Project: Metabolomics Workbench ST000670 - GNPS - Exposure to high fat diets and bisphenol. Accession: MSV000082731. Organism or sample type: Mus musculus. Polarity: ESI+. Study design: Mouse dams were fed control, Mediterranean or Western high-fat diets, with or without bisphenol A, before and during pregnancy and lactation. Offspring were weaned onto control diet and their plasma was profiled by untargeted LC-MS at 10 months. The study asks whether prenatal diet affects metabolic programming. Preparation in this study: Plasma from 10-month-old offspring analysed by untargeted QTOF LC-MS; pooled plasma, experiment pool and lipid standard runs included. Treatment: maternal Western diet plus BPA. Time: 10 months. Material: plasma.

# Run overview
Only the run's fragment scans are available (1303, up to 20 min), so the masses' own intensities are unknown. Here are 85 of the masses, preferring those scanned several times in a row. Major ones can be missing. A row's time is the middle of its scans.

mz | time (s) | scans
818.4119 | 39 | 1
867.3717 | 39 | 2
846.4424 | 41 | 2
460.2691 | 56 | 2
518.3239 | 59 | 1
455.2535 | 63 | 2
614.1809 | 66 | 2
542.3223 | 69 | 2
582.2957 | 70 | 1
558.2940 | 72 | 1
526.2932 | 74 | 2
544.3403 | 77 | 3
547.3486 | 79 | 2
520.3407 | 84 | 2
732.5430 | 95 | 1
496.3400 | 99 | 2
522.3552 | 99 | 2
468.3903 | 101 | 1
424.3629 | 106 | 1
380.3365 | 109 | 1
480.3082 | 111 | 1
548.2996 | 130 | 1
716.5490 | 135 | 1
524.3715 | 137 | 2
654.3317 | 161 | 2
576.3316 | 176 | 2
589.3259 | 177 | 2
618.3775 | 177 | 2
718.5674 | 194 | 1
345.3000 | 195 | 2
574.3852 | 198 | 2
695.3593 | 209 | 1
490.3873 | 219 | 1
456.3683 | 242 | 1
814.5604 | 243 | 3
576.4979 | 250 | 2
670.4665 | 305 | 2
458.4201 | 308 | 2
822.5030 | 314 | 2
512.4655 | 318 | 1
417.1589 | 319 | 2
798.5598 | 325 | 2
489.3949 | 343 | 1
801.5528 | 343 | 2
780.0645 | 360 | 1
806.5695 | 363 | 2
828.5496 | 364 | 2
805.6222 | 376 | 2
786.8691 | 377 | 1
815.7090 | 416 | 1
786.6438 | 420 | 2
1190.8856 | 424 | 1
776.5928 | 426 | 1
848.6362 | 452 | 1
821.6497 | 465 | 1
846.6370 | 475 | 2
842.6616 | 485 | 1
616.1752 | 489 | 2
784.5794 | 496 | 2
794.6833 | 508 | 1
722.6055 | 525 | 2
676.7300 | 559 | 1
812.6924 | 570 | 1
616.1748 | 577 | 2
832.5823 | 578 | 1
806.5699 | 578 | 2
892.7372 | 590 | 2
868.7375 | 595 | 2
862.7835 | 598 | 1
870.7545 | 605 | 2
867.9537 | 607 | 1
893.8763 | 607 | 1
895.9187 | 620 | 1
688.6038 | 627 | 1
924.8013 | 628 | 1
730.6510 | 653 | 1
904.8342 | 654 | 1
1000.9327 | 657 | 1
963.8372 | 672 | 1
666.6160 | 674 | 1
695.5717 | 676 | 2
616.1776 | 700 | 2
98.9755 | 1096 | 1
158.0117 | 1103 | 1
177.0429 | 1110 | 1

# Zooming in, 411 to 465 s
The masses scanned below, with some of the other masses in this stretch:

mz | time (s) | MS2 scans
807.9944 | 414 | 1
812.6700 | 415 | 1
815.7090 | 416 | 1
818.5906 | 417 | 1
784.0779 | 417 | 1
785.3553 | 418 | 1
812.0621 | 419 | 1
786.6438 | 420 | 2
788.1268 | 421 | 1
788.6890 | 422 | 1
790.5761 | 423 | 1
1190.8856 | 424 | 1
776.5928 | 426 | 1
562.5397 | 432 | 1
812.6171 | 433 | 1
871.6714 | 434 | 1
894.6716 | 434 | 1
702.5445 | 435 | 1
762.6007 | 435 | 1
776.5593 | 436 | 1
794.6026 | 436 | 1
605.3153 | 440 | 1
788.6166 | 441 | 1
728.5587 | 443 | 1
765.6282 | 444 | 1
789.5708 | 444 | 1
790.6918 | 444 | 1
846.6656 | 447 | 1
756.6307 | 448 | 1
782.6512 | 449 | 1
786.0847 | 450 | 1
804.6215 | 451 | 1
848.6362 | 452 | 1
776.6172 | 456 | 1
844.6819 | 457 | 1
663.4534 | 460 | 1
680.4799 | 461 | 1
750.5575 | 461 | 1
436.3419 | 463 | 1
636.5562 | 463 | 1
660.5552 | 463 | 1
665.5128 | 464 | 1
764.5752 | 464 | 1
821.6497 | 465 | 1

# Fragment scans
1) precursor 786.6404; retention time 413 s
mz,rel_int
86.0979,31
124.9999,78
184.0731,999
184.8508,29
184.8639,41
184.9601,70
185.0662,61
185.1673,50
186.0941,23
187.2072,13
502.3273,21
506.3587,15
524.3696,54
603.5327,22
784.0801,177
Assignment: Level 4: C45H89NO7P+.

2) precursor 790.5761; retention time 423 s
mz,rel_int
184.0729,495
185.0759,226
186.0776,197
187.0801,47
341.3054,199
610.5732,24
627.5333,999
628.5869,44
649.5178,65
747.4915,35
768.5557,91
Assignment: Tentative composition C46H81NO7P+.

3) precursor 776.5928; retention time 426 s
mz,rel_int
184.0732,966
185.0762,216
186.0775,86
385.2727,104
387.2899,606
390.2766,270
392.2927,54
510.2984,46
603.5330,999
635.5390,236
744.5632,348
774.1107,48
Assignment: Tentative composition C46H83NO6P+. Another ion of the same compound would help confirm this.

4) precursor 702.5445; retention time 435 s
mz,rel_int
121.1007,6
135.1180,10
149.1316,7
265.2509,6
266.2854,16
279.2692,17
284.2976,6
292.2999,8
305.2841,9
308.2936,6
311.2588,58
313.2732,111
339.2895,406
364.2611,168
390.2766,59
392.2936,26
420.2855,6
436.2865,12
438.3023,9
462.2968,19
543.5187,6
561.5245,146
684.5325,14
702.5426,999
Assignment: C39H77NO7P+; most likely C39H76NO7P as [M+H]+. No structure assigned. Likely class: Glycerophospholipids.

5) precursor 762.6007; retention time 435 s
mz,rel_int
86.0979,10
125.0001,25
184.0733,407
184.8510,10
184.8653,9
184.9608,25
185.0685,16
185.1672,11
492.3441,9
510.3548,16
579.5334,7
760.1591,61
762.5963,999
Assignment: phosphatidylcholine; PC 34:0; C42H84NO8P; [M+H]+.

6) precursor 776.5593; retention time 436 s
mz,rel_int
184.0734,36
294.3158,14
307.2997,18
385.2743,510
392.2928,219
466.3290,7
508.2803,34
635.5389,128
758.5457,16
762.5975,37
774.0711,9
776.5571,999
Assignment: Composition C45H79NO7P+; not identified further. Likely class: Glycerophospholipids.

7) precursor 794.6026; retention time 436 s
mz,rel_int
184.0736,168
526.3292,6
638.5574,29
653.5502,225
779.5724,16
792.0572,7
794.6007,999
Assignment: ether phosphatidylcholine; PC O-38:5; C46H84NO7P; [M+H]+. Sum composition; the individual chains are not resolved.

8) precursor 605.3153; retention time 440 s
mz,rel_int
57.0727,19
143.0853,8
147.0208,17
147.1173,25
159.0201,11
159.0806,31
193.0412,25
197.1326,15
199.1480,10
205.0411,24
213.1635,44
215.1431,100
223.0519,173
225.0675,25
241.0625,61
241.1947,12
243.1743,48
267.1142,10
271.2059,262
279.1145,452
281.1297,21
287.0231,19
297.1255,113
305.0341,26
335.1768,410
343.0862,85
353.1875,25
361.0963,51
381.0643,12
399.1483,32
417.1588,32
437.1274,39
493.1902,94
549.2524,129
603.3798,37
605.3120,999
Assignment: Formula C33H50O6P2, ion [M+H]+. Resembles Bis (2,4-di-tert-butylphenyl) pentaerythritol diphosphite (CC(C)(C)c1ccc(OP2OCC3(CO2)COP(Oc2ccc(C(C)(C)C)cc2C(C)(C)C)OC3)c(C(C)(C)C)c1) but not peak for peak; possibly an isomer.

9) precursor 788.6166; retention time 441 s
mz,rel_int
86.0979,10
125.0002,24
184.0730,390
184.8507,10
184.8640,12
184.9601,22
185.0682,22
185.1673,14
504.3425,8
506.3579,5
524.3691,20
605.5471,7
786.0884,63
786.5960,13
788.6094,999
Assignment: PC 36:1, C44H86NO8P, [M+H]+; phosphatidylcholine by its class-specific fragments.

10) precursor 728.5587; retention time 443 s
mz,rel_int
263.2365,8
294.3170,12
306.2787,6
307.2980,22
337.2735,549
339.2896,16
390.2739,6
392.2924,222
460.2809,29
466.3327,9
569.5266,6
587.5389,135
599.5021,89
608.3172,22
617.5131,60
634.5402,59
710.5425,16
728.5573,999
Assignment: Composition C41H79NO7P+; not identified further.

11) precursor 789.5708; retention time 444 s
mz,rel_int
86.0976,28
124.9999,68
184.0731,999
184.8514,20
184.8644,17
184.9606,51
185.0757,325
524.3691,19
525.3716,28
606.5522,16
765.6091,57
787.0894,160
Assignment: Tentative composition C42H82N2O9P+.

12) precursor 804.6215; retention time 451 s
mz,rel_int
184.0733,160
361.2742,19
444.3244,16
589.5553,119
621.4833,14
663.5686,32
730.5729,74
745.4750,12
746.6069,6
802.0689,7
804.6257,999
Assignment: Tentative composition C46H88NNaO6P+. Another ion of the same compound would help confirm this.

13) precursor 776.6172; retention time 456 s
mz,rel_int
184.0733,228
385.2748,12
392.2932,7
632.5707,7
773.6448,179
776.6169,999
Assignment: phosphatidylcholine; PC 35:0; C43H86NO8P; [M+H]+. Sum composition; the individual chains are not resolved.

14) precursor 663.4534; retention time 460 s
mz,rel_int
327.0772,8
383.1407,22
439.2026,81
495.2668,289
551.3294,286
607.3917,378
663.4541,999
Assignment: Level 2: Tris(2,4-di-tert-butylphenyl)phosphate | C42H63O4P | [M+H]+ | CC(C)(C)c1ccc(OP(=O)(Oc2ccc(C(C)(C)C)cc2C(C)(C)C)Oc2ccc(C(C)(C)C)cc2C(C)(C)C)c(C(C)(C)C)c1 No standard was run, so an isomer is possible.

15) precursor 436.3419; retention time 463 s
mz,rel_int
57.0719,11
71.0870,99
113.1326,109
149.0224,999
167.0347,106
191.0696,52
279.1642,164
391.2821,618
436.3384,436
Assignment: C26H46NO4+; most likely C26H42O4 as [M+NH4]+. No structure assigned. Likely class: Benzene and substituted derivatives.

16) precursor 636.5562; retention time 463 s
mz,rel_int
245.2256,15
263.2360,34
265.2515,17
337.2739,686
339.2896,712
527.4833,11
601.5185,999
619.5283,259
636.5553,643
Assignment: The fragments point to diacylglycerol: DG 18:1_18:2, C39H70O5, [M+NH4]+.

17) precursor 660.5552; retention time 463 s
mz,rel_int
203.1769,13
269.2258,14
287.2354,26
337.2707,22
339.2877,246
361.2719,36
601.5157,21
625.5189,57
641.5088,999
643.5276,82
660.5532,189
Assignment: Lipid: DG 18:1_20:4 (C41H70O5, [M+NH4]+).

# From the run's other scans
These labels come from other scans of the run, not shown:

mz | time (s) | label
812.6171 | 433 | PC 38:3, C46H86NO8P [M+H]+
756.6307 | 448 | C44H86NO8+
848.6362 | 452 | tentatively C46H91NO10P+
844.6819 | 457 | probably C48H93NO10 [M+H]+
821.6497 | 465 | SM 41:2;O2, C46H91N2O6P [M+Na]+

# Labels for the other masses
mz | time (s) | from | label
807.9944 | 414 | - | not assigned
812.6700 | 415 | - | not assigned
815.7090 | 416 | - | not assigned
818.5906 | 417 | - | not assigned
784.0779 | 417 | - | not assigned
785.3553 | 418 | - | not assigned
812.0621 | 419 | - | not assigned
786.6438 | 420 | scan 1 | C45H89NO7P+
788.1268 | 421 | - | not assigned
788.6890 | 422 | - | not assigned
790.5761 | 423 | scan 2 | tentatively C46H81NO7P+
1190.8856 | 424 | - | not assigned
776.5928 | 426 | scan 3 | tentatively C46H83NO6P+
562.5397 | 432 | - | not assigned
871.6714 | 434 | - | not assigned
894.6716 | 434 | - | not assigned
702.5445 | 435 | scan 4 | probably C39H76NO7P [M+H]+
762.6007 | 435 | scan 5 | PC 34:0, C42H84NO8P [M+H]+
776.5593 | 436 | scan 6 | C45H79NO7P+
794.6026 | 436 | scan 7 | PC O-38:5, C46H84NO7P [M+H]+
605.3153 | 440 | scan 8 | tentatively Bis (2,4-di-tert-butylphenyl) pentaerythritol diphosphite or an isomer, C33H50O6P2 [M+H]+, usually a lab contaminant
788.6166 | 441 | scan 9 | PC 36:1, C44H86NO8P [M+H]+
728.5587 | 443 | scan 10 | C41H79NO7P+
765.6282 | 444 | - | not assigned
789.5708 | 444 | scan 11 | tentatively C42H82N2O9P+
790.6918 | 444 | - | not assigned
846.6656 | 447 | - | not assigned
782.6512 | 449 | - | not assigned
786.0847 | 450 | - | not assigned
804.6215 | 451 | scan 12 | tentatively C46H88NNaO6P+
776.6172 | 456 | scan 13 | PC 35:0, C43H86NO8P [M+H]+
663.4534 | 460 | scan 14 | putatively Tris(2,4-di-tert-butylphenyl)phosphate, C42H63O4P [M+H]+, usually a lab contaminant
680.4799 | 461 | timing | probably [M+NH4]+ of the molecule that gives 663.4534 (putatively Tris(2,4-di-tert-butylphenyl)phosphate), usually a lab contaminant
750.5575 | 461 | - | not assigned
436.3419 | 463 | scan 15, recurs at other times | probably C26H42O4 [M+NH4]+ (perhaps background, or a peak's tail)
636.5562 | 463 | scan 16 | DG 18:1_18:2, C39H70O5 [M+NH4]+
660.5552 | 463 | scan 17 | DG 18:1_20:4, C41H70O5 [M+NH4]+
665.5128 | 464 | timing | probably [M+Na]+ of the molecule that gives 660.5552 (DG 18:1_20:4)
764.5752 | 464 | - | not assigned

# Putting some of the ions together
- At 460 s, 2 masses probably come from one molecule, putatively Tris(2,4-di-tert-butylphenyl)phosphate (C42H63O4P), usually a lab contaminant: 663.4534 [M+H]+ and 680.4799 [M+NH4]+.
- At 463 s, 2 masses probably come from one molecule, DG 18:1_20:4 (C41H70O5): 660.5552 [M+NH4]+ and 665.5128 [M+Na]+.